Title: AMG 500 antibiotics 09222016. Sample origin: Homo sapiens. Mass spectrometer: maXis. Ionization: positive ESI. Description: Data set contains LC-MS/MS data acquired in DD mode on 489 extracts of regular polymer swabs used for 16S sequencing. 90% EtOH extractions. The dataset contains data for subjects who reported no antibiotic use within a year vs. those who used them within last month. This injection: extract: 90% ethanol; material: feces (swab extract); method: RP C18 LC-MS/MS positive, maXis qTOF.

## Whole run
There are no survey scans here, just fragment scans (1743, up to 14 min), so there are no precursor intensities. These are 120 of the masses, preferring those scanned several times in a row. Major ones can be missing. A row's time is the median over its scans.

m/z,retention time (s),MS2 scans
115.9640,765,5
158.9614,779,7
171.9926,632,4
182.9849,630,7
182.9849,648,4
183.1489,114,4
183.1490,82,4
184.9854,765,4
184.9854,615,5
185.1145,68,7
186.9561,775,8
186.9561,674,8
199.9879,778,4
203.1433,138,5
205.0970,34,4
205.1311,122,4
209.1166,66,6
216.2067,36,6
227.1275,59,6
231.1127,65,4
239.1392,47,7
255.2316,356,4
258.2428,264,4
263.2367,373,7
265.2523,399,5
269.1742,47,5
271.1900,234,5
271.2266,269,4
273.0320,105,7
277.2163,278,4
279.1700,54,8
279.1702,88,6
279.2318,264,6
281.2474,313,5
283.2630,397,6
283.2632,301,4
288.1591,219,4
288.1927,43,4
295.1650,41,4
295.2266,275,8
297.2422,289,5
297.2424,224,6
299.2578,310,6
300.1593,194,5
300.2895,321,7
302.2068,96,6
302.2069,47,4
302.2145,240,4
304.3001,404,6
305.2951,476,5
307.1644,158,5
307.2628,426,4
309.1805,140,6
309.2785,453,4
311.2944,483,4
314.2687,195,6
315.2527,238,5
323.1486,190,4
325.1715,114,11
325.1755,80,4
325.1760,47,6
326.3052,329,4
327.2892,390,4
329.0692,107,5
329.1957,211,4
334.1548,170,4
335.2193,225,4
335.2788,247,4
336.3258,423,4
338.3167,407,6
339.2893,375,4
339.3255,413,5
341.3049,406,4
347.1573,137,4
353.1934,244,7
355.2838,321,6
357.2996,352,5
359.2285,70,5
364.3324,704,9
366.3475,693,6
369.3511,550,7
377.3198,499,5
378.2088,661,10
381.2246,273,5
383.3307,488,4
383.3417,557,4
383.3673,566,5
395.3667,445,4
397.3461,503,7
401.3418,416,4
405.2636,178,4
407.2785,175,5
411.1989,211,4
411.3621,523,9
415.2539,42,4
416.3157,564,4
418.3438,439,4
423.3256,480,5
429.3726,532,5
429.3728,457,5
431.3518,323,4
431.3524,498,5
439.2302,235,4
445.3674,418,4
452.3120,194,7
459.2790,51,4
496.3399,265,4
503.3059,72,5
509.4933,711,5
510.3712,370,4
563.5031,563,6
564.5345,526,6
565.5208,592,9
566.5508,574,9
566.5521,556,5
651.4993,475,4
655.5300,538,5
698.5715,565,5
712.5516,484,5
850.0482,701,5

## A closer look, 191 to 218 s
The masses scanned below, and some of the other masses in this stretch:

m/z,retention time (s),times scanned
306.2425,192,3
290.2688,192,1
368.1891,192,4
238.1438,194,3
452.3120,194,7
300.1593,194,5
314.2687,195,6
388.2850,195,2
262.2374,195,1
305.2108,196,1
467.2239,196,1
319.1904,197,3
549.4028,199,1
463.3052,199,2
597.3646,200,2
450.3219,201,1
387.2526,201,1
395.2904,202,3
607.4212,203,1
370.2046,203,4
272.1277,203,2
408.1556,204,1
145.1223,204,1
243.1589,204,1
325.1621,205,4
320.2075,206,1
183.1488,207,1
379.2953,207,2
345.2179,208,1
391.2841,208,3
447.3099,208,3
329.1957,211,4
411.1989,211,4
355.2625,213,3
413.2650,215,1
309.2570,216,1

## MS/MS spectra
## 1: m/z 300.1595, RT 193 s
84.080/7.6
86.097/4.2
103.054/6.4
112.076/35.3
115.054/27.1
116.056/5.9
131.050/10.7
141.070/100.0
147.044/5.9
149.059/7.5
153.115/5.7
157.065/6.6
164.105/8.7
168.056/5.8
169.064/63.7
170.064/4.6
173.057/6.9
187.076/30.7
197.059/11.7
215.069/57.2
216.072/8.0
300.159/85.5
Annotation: [M+H]+ of C18H21NO3; best candidate, uncertain: O=C(C=CC=CC=Cc1ccc(O)c(O)c1)N1CCCCC1.
Annotated peaks: m/z 84.080 C5H10N+; m/z 86.097 C5H12N+; m/z 103.054 C8H7+; m/z 112.076 C6H10NO+; m/z 115.054 C9H7+; m/z 131.050 C9H7O+; m/z 141.070 C11H9+; m/z 147.044 C9H7O2+; m/z 149.059 C9H9O2+; m/z 157.065 C11H9O+; m/z 169.064 C12H9O+; m/z 187.076 C12H11O2+; m/z 197.059 C13H9O2+; m/z 300.159 precursor
Ranked candidates for C18H21NO3 [M+H]+: O=C(C=CC=CC=Cc1ccc(O)c(O)c1)N1CCCCC1 (52%); something else (48%)

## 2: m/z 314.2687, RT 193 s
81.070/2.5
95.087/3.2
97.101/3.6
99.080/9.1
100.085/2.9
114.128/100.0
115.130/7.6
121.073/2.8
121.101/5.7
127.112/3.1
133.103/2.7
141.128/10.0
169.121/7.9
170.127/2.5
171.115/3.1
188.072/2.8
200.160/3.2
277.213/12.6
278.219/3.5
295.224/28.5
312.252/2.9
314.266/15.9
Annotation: Composition C18H36NO3+; not identified further.
Annotated peaks: m/z 99.080 C6H11O+; m/z 114.128 C7H16N+; m/z 121.101 C9H13+; m/z 141.128 C9H17O+; m/z 169.121 C10H17O2+; m/z 314.266 precursor

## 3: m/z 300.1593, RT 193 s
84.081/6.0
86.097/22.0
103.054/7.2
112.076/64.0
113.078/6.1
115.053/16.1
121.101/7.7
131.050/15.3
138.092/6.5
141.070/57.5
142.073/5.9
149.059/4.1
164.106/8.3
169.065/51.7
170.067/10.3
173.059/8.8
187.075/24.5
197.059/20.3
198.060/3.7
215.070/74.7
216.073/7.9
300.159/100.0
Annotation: [M+H]+ of C18H21NO3; best candidate, uncertain: O=C(C=CC=CC=Cc1ccc(O)c(O)c1)N1CCCCC1.
Annotated peaks: m/z 84.081 C5H10N+; m/z 86.097 C5H12N+; m/z 103.054 C8H7+; m/z 112.076 C6H10NO+; m/z 121.101 C9H13+; m/z 138.092 C8H12NO+; m/z 141.070 C11H9+; m/z 169.065 C12H9O+; m/z 187.075 C12H11O2+; m/z 197.059 C13H9O2+; m/z 215.070 C13H11O3+; m/z 300.159 precursor
Ranked candidates for C18H21NO3 [M+H]+: O=C(C=CC=CC=Cc1ccc(O)c(O)c1)N1CCCCC1 (54%); something else (46%)

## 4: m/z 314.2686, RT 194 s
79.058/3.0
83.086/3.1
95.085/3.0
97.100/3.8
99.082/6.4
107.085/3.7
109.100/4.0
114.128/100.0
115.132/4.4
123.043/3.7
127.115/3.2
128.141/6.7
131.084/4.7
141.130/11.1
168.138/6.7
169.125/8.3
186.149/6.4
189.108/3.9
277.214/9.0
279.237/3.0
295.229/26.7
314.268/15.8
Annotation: Composition C18H36NO3+; not identified further.
Annotated peaks: m/z 114.128 C7H16N+; m/z 131.084 C10H11+; m/z 168.138 C10H18NO+; m/z 186.149 C10H20NO2+; m/z 314.268 precursor

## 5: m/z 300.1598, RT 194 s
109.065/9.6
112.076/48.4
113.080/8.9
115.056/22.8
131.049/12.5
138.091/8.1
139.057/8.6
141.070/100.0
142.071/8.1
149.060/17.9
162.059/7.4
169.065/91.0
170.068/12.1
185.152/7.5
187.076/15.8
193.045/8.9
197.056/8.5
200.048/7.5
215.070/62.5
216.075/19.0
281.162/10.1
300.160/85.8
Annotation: [M+H]+ of C18H21NO3; best candidate, uncertain: O=C(C=CC=CC=Cc1ccc(O)c(O)c1)N1CCCCC1.
Annotated peaks: m/z 109.065 C7H9O+; m/z 112.076 C6H10NO+; m/z 131.049 C9H7O+; m/z 138.091 C8H12NO+; m/z 141.070 C11H9+; m/z 149.060 C9H9O2+; m/z 169.065 C12H9O+; m/z 187.076 C12H11O2+; m/z 215.070 C13H11O3+; m/z 300.160 precursor
Ranked candidates for C18H21NO3 [M+H]+: O=C(C=CC=CC=Cc1ccc(O)c(O)c1)N1CCCCC1 (64%); something else (36%)

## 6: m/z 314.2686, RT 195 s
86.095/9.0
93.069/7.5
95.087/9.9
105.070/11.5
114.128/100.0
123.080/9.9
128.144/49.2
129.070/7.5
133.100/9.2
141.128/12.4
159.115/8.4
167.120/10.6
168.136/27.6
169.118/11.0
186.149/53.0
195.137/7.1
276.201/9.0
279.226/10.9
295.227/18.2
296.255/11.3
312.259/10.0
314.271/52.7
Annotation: Small ions: 114.128 C7H16N+, 105.070 C8H9+. Formula: undetermined. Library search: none.

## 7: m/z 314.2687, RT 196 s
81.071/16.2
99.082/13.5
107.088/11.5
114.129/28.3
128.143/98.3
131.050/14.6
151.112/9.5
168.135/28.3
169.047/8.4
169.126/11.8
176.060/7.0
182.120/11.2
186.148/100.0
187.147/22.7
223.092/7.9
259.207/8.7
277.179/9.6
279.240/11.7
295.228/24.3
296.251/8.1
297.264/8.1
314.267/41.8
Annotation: Composition C18H36NO3+; not identified further.
Annotated peaks: m/z 128.143 C8H18N+; m/z 151.112 C10H15O+; m/z 186.148 C10H20NO2+; m/z 314.267 precursor

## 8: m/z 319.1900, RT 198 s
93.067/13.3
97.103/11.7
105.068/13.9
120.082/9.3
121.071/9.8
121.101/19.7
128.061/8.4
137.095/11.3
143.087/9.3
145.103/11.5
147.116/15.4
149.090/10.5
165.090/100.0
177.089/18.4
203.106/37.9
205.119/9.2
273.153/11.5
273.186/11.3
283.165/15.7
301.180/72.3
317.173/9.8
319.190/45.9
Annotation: Composition C19H27O4+; not identified further.
Annotated peaks: m/z 121.101 C9H13+; m/z 137.095 C9H13O+; m/z 147.116 C11H15+; m/z 165.090 C10H13O2+; m/z 203.106 C13H15O2+; m/z 301.180 C19H25O3+; m/z 319.190 precursor

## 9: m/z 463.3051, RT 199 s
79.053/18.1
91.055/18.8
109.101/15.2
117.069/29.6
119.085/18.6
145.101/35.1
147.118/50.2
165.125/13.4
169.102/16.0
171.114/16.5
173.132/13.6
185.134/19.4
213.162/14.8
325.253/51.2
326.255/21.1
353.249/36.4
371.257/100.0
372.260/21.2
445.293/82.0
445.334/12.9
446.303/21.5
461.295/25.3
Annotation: Composition C27H43O6+; not identified further.
Annotated peaks: m/z 79.053 C6H7+; m/z 91.055 C7H7+; m/z 109.101 C8H13+; m/z 119.085 C9H11+; m/z 145.101 C11H13+; m/z 147.118 C11H15+; m/z 173.132 C13H17+; m/z 325.253 C23H33O+; m/z 371.257 C24H35O3+; m/z 445.293 C27H41O5+; m/z 446.303 C27H42O5+•

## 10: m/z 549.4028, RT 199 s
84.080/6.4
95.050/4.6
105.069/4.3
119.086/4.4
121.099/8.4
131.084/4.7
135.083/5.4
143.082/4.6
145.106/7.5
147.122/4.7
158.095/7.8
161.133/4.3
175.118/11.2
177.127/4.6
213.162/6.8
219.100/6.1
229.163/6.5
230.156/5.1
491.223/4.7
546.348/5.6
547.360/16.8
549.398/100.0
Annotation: Small ions: 161.133 C12H17+, 119.086 C9H11+. Formula: undetermined. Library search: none.

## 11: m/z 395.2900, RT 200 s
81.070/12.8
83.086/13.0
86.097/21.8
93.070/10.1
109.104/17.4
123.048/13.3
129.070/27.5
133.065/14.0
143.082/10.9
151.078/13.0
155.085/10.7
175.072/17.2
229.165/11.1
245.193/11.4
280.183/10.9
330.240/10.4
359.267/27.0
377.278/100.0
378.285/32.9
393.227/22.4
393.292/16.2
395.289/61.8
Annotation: Tentative composition C22H39N2O4+.

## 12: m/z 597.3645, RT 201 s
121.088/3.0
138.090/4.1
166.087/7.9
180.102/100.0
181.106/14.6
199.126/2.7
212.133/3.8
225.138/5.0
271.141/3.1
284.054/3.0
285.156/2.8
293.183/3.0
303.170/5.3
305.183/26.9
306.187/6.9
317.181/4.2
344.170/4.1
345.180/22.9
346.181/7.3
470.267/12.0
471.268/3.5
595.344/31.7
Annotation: [M+H]+ of C33H48N4O6, probably Stercobilinogen, CCC1C(=O)NC(Cc2[nH]c(Cc3[nH]c(CC4NC(=O)C(C)C4CC)c(C)c3CCC(=O)O)c(CCC(=O)O)c2C)C1C.
Annotated peaks: m/z 166.087 C9H12NO2+; m/z 180.102 C10H14NO2+; m/z 225.138 C15H17N2+; m/z 303.170 C17H23N2O3+; m/z 317.181 C13H25N4O5+; m/z 345.180 C19H25N2O4+; m/z 470.267 C28H38O6+•
Ranked candidates for C33H48N4O6 [M+H]+: Stercobilinogen, CCC1C(=O)NC(Cc2[nH]c(Cc3[nH]c(CC4NC(=O)C(C)C4CC)c(C)c3CCC(=O)O)c(CCC(=O)O)c2C)C1C (71%); something else (29%)

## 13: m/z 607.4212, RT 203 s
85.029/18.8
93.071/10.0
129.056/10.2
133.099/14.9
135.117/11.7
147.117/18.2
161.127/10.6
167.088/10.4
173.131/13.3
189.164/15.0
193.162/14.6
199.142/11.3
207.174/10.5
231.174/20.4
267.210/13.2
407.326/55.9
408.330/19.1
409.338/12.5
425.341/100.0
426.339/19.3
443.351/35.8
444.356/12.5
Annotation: Small ions: 147.117 C11H15+, 85.029 C4H5O2+. Formula: undetermined. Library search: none.

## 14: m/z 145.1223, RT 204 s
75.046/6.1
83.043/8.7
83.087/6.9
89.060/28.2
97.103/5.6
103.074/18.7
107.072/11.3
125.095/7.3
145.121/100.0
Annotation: Likely formula C8H16O2 ([M+H]+, ion C8H17O2+).

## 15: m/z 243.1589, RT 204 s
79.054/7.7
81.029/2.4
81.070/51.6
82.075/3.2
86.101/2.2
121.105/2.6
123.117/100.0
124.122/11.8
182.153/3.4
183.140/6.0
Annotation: Likely formula C13H22O4 ([M+H]+, ion C13H23O4+).
Annotated peaks: m/z 79.054 C6H7+; m/z 81.070 C6H9+; m/z 123.117 C9H15+

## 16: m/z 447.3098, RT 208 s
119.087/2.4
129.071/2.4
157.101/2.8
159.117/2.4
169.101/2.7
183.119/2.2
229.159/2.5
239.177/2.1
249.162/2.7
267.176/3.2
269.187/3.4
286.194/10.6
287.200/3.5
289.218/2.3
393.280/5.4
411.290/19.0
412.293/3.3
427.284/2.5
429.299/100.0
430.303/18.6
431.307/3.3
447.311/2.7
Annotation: Composition C27H43O5+; not identified further.
Annotated peaks: m/z 286.194 C19H26O2+•; m/z 411.290 C27H39O3+; m/z 429.299 C27H41O4+; m/z 447.311 precursor

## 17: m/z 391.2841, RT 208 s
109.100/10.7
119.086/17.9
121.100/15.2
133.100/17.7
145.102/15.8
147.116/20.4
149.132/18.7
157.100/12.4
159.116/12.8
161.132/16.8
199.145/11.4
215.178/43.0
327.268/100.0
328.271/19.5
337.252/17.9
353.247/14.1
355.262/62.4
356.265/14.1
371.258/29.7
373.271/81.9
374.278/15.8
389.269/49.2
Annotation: Composition C24H39O4+; not identified further. Likely class: Steroids and steroid derivatives.
Annotated peaks: m/z 109.100 C8H13+; m/z 119.086 C9H11+; m/z 133.100 C10H13+; m/z 145.102 C11H13+; m/z 147.116 C11H15+; m/z 149.132 C11H17+; m/z 157.100 C12H13+; m/z 159.116 C12H15+; m/z 161.132 C12H17+; m/z 327.268 C23H35O+; m/z 337.252 C24H33O+; m/z 355.262 C24H35O2+

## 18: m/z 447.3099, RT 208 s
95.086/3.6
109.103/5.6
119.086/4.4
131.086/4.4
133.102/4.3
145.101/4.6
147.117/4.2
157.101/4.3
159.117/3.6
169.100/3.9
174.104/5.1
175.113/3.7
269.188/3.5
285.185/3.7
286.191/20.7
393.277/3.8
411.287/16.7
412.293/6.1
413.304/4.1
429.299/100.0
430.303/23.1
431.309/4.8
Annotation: Composition C27H43O5+; not identified further.
Annotated peaks: m/z 131.086 C10H11+; m/z 133.102 C10H13+; m/z 145.101 C11H13+; m/z 147.117 C11H15+; m/z 157.101 C12H13+; m/z 429.299 C27H41O4+

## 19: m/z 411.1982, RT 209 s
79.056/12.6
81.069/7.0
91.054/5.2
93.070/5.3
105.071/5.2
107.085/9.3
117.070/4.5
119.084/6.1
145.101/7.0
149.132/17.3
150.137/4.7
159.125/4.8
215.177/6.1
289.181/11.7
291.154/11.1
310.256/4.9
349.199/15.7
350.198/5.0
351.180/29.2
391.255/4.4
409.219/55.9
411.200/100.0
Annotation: Tentative composition C19H32NaO8+.
Annotated peaks: m/z 81.069 C6H9+; m/z 91.054 C7H7+; m/z 93.070 C7H9+; m/z 105.071 C8H9+; m/z 107.085 C8H11+; m/z 117.070 C9H9+; m/z 145.101 C11H13+; m/z 149.132 C11H17+; m/z 349.199 C18H30NaO5+; m/z 351.180 C19H27O6+; m/z 411.200 precursor

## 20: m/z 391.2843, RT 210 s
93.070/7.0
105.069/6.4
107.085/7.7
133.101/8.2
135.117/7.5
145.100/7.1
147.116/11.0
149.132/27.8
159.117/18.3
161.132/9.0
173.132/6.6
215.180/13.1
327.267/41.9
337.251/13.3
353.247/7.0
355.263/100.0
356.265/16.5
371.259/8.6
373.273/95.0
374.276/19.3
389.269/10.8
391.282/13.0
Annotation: Composition C24H39O4+; not identified further.
Annotated peaks: m/z 93.070 C7H9+; m/z 105.069 C8H9+; m/z 107.085 C8H11+; m/z 133.101 C10H13+; m/z 135.117 C10H15+; m/z 145.100 C11H13+; m/z 147.116 C11H15+; m/z 149.132 C11H17+; m/z 159.117 C12H15+; m/z 161.132 C12H17+; m/z 173.132 C13H17+; m/z 215.180 C16H23+; m/z 327.267 C23H35O+; m/z 337.251 C24H33O+; m/z 355.263 C24H35O2+; m/z 373.273 C24H37O3+; m/z 391.282 precursor

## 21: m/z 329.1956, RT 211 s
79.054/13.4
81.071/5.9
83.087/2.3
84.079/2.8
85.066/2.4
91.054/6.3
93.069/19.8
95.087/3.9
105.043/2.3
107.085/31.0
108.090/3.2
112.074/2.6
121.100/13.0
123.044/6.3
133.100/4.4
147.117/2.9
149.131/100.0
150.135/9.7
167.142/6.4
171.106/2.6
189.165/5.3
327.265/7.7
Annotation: Likely formula C17H28O6 ([M+H]+, ion C17H29O6+). A better scan would help confirm this.
Annotated peaks: m/z 79.054 C6H7+; m/z 91.054 C7H7+; m/z 93.069 C7H9+; m/z 107.085 C8H11+; m/z 121.100 C9H13+; m/z 123.044 C7H7O2+; m/z 149.131 C11H17+; m/z 167.142 C11H19O+

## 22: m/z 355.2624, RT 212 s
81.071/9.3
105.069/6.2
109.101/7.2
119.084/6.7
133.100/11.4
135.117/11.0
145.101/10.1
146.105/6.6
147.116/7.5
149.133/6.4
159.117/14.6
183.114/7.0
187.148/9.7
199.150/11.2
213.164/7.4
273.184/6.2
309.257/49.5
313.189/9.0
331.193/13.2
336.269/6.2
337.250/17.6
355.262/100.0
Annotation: Composition C24H35O2+; not identified further.

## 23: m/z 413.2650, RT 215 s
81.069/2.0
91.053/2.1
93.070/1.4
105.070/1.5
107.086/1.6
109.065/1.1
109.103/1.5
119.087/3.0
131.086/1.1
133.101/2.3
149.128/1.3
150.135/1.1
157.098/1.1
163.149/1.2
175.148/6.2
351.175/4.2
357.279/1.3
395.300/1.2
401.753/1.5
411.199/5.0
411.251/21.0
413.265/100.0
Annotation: Tentative composition C24H38NaO4+. This ion alone may not settle the call.

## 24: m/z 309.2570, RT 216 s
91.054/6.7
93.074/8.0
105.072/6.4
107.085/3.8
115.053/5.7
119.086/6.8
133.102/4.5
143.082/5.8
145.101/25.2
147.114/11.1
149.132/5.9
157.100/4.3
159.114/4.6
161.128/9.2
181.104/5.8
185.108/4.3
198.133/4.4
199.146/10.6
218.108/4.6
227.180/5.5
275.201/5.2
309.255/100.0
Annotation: Small ions: 149.132 C11H17+, 145.101 C11H13+, 91.054 C7H7+. Formula: undetermined. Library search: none.

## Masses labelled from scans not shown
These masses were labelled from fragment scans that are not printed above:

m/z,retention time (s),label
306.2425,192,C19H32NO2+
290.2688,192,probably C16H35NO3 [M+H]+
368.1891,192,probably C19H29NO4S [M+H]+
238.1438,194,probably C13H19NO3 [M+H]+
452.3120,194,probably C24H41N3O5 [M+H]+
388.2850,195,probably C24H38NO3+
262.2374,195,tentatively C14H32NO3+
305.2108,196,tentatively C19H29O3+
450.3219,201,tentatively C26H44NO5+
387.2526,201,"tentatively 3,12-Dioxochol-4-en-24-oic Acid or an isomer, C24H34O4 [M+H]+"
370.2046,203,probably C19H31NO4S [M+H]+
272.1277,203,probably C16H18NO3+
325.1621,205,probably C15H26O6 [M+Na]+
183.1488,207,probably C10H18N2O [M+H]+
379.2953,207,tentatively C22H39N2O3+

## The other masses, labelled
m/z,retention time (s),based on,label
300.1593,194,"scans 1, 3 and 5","tentatively O=C(C=CC=CC=Cc1ccc(O)c(O)c1)N1CCCCC1, C18H21NO3 [M+H]+"
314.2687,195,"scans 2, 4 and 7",C18H36NO3+
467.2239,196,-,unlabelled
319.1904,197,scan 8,C19H27O4+
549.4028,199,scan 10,unlabelled
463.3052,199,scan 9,C27H43O6+
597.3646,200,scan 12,"likely Stercobilinogen, C33H48N4O6 [M+H]+"
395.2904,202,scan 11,tentatively C22H39N2O4+
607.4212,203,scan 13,unlabelled
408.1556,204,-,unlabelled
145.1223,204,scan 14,probably C8H16O2 [M+H]+
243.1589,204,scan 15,probably C13H22O4 [M+H]+
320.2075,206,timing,probably [M+NH4]+ of the molecule that gives 325.1621 (C15H26O6)
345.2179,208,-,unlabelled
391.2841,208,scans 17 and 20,C24H39O4+
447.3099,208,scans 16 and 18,C27H43O5+
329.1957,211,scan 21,probably C17H28O6 [M+H]+
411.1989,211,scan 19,tentatively C19H32NaO8+
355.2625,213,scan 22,probably C24H35O2+
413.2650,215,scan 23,tentatively C24H38NaO4+
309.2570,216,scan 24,unlabelled

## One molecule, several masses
- At 205 s, 2 masses probably come from one molecule, C15H26O6: 325.1621 [M+Na]+ and 320.2075 [M+NH4]+.